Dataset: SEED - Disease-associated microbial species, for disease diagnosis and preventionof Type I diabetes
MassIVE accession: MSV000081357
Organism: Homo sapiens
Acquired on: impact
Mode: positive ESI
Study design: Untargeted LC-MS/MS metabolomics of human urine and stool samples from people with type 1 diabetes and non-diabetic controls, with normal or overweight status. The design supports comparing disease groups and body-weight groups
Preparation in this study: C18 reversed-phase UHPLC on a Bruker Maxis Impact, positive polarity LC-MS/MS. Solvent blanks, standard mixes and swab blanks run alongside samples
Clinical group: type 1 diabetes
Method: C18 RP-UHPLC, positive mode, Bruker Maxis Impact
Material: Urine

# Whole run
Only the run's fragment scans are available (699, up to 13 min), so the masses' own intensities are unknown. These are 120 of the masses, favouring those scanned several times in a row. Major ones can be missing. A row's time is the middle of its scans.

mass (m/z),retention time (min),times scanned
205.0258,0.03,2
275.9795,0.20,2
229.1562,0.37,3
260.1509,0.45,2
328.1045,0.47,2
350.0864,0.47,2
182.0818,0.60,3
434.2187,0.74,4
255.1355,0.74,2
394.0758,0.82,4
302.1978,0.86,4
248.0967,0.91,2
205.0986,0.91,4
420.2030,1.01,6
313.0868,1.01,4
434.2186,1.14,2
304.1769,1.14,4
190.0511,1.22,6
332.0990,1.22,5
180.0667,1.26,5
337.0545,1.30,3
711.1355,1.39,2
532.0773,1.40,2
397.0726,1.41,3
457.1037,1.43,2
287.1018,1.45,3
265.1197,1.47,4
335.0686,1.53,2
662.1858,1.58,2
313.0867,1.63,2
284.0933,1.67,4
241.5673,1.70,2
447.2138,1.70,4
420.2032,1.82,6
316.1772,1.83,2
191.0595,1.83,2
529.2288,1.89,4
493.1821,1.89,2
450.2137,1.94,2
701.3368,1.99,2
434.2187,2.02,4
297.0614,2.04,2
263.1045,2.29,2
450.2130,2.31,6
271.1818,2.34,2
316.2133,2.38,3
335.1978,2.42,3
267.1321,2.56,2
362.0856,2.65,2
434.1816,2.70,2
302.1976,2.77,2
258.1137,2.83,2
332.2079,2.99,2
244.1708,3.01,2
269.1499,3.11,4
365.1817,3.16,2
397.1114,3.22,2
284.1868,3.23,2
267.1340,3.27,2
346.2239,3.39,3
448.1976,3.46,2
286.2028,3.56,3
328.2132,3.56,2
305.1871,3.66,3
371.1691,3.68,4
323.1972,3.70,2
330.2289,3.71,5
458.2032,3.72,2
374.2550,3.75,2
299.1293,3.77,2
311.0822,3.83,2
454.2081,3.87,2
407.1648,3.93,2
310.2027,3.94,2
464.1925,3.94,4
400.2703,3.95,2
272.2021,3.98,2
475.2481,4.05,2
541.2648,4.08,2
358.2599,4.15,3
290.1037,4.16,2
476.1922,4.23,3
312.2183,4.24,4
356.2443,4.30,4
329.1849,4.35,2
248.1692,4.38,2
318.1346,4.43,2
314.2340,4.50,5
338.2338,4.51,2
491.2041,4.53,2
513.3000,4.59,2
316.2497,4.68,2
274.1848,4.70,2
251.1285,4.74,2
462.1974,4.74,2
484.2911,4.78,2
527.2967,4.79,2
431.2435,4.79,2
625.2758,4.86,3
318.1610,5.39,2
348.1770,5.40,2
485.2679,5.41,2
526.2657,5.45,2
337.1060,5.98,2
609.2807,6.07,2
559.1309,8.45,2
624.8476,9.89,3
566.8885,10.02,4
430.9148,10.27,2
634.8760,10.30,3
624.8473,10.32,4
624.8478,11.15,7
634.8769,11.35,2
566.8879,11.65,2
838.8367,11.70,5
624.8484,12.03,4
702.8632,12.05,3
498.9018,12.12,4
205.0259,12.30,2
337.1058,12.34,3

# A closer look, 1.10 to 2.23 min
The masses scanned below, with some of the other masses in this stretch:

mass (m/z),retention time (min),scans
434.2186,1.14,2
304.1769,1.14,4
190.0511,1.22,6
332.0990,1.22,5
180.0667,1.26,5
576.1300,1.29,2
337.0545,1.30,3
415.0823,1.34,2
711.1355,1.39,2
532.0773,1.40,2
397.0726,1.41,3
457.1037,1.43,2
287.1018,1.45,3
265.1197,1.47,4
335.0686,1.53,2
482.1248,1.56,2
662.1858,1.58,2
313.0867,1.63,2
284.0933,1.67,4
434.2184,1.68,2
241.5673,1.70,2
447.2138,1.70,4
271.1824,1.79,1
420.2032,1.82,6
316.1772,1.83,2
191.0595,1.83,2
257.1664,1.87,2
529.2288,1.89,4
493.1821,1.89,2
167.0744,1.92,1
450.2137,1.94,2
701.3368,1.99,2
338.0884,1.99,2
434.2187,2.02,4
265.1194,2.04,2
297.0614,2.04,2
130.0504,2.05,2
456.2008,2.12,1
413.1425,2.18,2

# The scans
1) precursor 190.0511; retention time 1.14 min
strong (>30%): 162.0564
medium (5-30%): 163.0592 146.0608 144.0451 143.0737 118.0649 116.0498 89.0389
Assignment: [M+H]+ of C10H7NO3. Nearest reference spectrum Kynurenic acid, O=C(O)c1cc(=O)c2ccccc2[nH]1; the fit is partial, so an isomer is as likely. Could also be 1-oxo-1,2-dihydroisoquinoline-3-carboxylic acid (O=C(O)c1cc2ccccc2c(=O)[nH]1). (Organoheterocyclic compounds / Quinolines and derivatives).
Peak formulas, by exact mass: 89.0389 = C7H5+ loss of C3H3NO3; 116.0498 = C8H6N+ loss of C2H2O3; 144.0451 = C9H6NO+ loss of CH2O2; 162.0564 = C9H8NO2+ loss of CO

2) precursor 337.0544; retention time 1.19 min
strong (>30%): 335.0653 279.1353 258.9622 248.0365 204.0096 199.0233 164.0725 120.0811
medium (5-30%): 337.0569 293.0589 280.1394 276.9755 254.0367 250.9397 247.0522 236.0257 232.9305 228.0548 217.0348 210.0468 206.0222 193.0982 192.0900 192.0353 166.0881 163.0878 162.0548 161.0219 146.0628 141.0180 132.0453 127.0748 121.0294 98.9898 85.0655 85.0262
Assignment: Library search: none. No formula scored well. Mass differences fit C6H8O6 to 161.0219. Small ions: 120.0811 C8H10N+, 85.0655 C5H9O+. Often a marker: 120.0811 (phenylalanine immonium); isomers are possible.

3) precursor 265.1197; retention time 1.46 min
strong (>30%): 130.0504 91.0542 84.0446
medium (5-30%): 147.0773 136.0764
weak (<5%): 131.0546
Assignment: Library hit: Phenylacetylglutamine; C13H16N2O4; [M+H]+; NC(=O)CCC(NC(=O)Cc1ccccc1)C(=O)O. Class: Organic acids and derivatives / Carboxylic acids and derivatives.
Peak formulas, by exact mass: 84.0446 = C4H6NO+ loss of C9H11NO3; 91.0542 = C7H7+ benzyl/tropylium; 130.0504 = C5H8NO3+ (piece *C(CCC(N)=O)C(=O)O); 136.0764 = C8H10NO+ (piece *NC(=O)Cc1ccccc1); 147.0773 = C5H11N2O3+ (piece *NC(CCC(N)=O)C(=O)O)

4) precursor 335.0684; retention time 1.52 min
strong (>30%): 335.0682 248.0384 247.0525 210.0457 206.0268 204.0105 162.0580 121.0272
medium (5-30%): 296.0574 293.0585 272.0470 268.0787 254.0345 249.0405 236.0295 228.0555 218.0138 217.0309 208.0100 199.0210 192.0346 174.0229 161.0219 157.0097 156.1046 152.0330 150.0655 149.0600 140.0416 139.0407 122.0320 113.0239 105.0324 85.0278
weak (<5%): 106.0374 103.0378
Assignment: Ion C13H16N2NaO5S+, likely [M+Na]+ of C13H16N2O5S; structure open. Class: Carboxylic acids and derivatives.
Peak formulas, by exact mass: 85.0278 = C4H5O2+; 105.0324 = C5H6NaO+; 113.0239 = C5H5O3+; 121.0272 = C5H6NaO2+; 139.0407 = C8H6NNa+•; 140.0416 = C6H8N2S+•; 149.0600 = C9H9O2+ loss of C4H7N2NaO3S; 152.0330 = C5H7NNaO3+ loss of C8H9NO2S; 157.0097 = C8H6NaS+ loss of C5H10N2O5; 161.0219 = C7H6NaO3+ loss of C6H10N2O2S; 174.0229 = C6H8NO3S+ loss of C7H8NNaO2; 192.0346 = C6H10NO4S+ loss of C7H6NNaO; 204.0105 = C8H7NNaO2S+ loss of C5H9NO3; 217.0309 = C10H10NaO2S+ loss of C3H6N2O3; 218.0138 = C7H8NO5S+ loss of C6H8NNa; 247.0525 = C10H12N2NaO2S+ loss of C3H4O3; 248.0384 = C12H10NO3S+; 254.0345 = C8H11N2NaO4S+•; 293.0585 = C11H14N2NaO4S+ loss of C2H2O; 296.0574 = C11H15NNaO5S+ loss of C2HN; 335.0682 = C13H16N2NaO5S+ precursor
Possible structures for C13H16N2O5S [M+Na]+ (probability): Acetaminophen mercapturate, CC(=O)Nc1ccc(O)c(SCC(NC(C)=O)C(=O)O)c1 (0.46); none of these (0.54)

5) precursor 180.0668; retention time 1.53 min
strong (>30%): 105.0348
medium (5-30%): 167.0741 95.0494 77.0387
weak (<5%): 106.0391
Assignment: Ion formula C9H10NO3+; adduct and structure open. Class: Benzene and substituted derivatives.
Peak formulas, by exact mass: 77.0387 = C6H5+ loss of C3H5NO3; 95.0494 = C6H7O+ loss of C3H3NO2; 105.0348 = C7H5O+ loss of C2H5NO2

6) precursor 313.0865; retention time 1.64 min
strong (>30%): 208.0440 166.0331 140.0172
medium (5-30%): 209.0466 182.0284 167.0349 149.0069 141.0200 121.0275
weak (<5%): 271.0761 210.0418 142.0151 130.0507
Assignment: Tentatively Acetaminophen mercapturate, CC(=O)Nc1ccc(O)c(SCC(NC(C)=O)C(=O)O)c1 or a related isomer (C13H16N2O5S, [M+H]+). Class: Carboxylic acids and derivatives.
Peak formulas, by exact mass: 130.0507 = C5H8NO3+ loss of C8H9NO2S; 140.0172 = C6H6NOS+ loss of C7H11NO4; 142.0151 = C5H4NO4+ loss of C8H13NOS; 149.0069 = C8H5OS+ loss of C5H12N2O4; 166.0331 = C8H8NOS+ loss of C5H9NO4; 182.0284 = C8H8NO2S+ loss of C5H9NO3; 208.0440 = C10H10NO2S+ loss of C3H7NO3; 210.0418 = C9H8NO5+ loss of C4H9NS; 271.0761 = C11H15N2O4S+ loss of C2H2O
Possible structures for C13H16N2O5S [M+H]+ (probability): Acetaminophen mercapturate, CC(=O)Nc1ccc(O)c(SCC(NC(C)=O)C(=O)O)c1 (0.42); none of these (0.58)

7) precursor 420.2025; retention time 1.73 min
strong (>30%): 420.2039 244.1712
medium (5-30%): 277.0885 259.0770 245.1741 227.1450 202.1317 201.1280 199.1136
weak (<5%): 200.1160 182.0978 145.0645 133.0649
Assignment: Tentatively O=C(O)C1OC(Oc2ccc3c(c2)C24CCCCC2C(C3)NCC4)C(O)C(O)C1O or a related isomer (C22H29NO7, [M+H]+). Class: Morphinans.
Peak formulas, by exact mass: 133.0649 = C9H9O+; 145.0645 = C10H9O+; 182.0978 = C13H12N+; 199.1136 = C14H15O+; 201.1280 = C14H17O+; 227.1450 = C16H19O+ loss of C6H11NO6; 244.1712 = C16H22NO+ loss of C6H8O6; 420.2039 = C22H30NO7+ precursor
Possible structures for C22H29NO7 [M+H]+ (probability): O=C(O)C1OC(Oc2ccc3c(c2)C24CCCCC2C(C3)NCC4)C(O)C(O)C1O (0.40); O=C(O)C1OC(Oc2ccc3c(c2)C24CCNC(CC2)CC4CC3)C(O)C(O)C1O (0.04); none of these (0.56)

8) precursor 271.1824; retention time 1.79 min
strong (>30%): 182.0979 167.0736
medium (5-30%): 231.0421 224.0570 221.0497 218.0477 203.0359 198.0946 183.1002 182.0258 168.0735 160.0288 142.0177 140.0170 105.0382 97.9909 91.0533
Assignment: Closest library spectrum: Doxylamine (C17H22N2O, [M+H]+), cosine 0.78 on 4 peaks; too weak to name it. Formula candidates: C17H23N2O+, score 0.41.

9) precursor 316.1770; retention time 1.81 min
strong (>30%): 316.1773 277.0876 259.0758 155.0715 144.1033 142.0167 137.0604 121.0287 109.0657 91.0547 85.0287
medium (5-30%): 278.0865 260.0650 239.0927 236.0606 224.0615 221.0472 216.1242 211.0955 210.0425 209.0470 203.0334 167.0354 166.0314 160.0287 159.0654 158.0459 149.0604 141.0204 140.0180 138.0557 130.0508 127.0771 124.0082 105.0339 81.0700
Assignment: Lipid: CAR 8:2;O2 (C15H25NO6, [M+H]+). Only the carbons, unsaturation and extra oxygens of the chain are known.
Peak formulas, by exact mass: 81.0700 = C6H9+; 85.0287 = C4H5O2+; 91.0547 = C7H7+; 105.0339 = C7H5O+; 109.0657 = C7H9O+; 121.0287 = C7H5O2+; 130.0508 = C5H8NO3+ loss of C10H18O3; 137.0604 = C8H9O2+ loss of C7H17NO4; 138.0557 = C7H8NO2+ loss of C8H18O4; 144.1033 = C7H14NO2+ loss of C8H12O4; 149.0604 = C9H9O2+; 155.0715 = C8H11O3+ loss of C7H15NO3; 158.0459 = C6H8NO4+ loss of C9H18O2; 159.0654 = C7H11O4+ loss of C8H15NO2; 167.0354 = C8H7O4+; 216.1242 = C10H18NO4+ loss of C5H8O2; 239.0927 = C12H15O5+; 316.1773 = C15H26NO6+ precursor

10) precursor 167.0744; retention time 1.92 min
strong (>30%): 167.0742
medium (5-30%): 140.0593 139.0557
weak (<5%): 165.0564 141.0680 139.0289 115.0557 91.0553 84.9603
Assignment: Probably not a sample metabolite as such: calcium adduct ion, CaC6H13N3+.

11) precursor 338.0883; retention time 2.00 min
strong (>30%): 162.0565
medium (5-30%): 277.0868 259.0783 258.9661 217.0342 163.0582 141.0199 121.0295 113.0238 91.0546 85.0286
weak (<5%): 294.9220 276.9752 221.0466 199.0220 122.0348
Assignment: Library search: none. No formula scored well. Mass differences fit C6H8O6 to 162.0565. Small ions: 141.0199 C6H5O4+, 113.0238 C5H5O3+, 91.0546 C7H7+, 85.0286 C4H5O2+.

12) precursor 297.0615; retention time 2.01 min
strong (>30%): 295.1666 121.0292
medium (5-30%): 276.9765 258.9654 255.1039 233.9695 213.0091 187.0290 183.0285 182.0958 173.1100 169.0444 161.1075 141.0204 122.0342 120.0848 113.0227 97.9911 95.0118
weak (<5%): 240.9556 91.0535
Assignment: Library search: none. No formula scored well. Mass differences fit C6H8O6 to 121.0292.

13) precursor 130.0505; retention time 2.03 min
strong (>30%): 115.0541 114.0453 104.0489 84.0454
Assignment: Ion formula C5H8NO3+; adduct and structure open. Possibly formed in the source. Much of the strong signal is not assigned to this ion.

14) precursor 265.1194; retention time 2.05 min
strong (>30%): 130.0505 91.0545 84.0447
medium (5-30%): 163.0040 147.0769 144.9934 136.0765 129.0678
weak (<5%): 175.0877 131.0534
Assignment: Level 2: Phenylacetylglutamine | C13H16N2O4 | [M+H]+ | C(N)(=O)CCC(NC(=O)Cc1ccccc1)C(=O)O. Class: Organic acids and derivatives > Carboxylic acids and derivatives.
Peak formulas, by exact mass: 84.0447 = C4H6NO+ loss of C9H11NO3; 91.0545 = C7H7+ benzyl/tropylium; 130.0505 = C5H8NO3+ (piece *C(CCC(N)=O)C(=O)O); 136.0765 = C8H10NO+ (piece *NC(=O)Cc1ccccc1); 147.0769 = C5H11N2O3+ (piece *NC(CCC(N)=O)C(=O)O)

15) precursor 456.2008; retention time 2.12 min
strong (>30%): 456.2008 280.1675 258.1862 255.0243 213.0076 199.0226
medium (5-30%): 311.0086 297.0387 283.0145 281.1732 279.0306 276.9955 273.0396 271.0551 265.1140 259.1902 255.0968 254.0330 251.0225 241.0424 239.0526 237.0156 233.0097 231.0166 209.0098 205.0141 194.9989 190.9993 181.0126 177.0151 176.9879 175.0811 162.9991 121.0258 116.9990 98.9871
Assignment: Tentative composition C23H31NNaO7+.
Peak formulas, by exact mass: 121.0258 = C5H6NaO2+; 181.0126 = C6H6NaO5+; 199.0226 = C6H8NaO6+; 209.0098 = C9H5O6+; 239.0526 = C9H12NaO6+; 258.1862 = C17H24NO+ loss of C6H7NaO6; 280.1675 = C17H23NNaO+ loss of C6H8O6; 297.0387 = C14H10NaO6+ loss of C9H21NO; 456.2008 = C23H31NNaO7+ precursor

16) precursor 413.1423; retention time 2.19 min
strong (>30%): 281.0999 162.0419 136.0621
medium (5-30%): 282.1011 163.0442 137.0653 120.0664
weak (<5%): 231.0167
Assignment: Neutral formula C15H20N6O8 ([M+H]+); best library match N6-Threonylcarbamoyladenosine, SMILES CC(O)C(NC(=O)Nc1ncnc2c1ncn2C1OC(CO)C(O)C1O)C(=O)O. (Nucleosides, nucleotides, and analogues > Purine nucleosides).
Peak formulas, by exact mass: 120.0664 = C4H10NO3+ (piece *NC(C(=O)O)C(C)O); 136.0621 = C5H6N5+ protonated adenine; 162.0419 = C6H4N5O+

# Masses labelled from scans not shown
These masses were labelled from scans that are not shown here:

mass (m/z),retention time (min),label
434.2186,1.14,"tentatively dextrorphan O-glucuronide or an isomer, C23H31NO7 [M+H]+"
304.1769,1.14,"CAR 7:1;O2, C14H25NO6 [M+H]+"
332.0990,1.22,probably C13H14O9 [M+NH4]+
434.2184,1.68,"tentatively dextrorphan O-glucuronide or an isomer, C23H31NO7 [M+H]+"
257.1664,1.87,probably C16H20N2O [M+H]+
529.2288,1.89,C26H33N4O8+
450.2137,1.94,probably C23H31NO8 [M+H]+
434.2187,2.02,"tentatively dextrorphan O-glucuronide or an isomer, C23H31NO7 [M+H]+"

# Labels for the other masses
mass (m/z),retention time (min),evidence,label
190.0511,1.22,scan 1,"tentatively Kynurenic acid or an isomer, C10H7NO3 [M+H]+"
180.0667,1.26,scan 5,C9H10NO3+
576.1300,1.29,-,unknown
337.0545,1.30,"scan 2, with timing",probably [M+Na]+ of the molecule that gives 332.0990 (C13H14O9)
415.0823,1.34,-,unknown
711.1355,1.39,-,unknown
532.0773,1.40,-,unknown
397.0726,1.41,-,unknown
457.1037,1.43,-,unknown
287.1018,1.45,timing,probably [M+Na]+ of the molecule that gives 265.1197 (putatively Phenylacetylglutamine)
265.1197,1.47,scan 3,"putatively Phenylacetylglutamine, C13H16N2O4 [M+H]+"
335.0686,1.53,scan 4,probably C13H16N2O5S [M+Na]+
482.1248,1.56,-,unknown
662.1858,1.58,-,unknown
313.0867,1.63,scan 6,"tentatively Acetaminophen mercapturate or an isomer, C13H16N2O5S [M+H]+"
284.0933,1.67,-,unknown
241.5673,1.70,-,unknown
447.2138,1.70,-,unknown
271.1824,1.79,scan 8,unknown
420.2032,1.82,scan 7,"tentatively O=C(O)C1OC(Oc2ccc3c(c2)C24CCCCC2C(C3)NCC4)C(O)C(O)C1O or an isomer, C22H29NO7 [M+H]+"
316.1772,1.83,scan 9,"CAR 8:2;O2, C15H25NO6 [M+H]+"
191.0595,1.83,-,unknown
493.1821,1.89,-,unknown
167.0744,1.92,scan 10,probably a calcium adduct ion
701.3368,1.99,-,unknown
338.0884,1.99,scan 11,unknown
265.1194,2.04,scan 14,"putatively Phenylacetylglutamine, C13H16N2O4 [M+H]+"
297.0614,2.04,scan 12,unknown
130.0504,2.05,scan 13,probably C5H8NO3+ (the spectrum may be mixed)
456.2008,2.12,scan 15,tentatively C23H31NNaO7+
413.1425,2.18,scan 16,"putatively N6-Threonylcarbamoyladenosine, C15H20N6O8 [M+H]+"

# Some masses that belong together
- At 1.22 min, 2 masses probably come from one molecule, C13H14O9: 332.0990 [M+NH4]+ and 337.0545 [M+Na]+.
- At 1.47 min, 2 masses probably come from one molecule, putatively Phenylacetylglutamine (C13H16N2O4): 265.1197 [M+H]+ and 287.1018 [M+Na]+.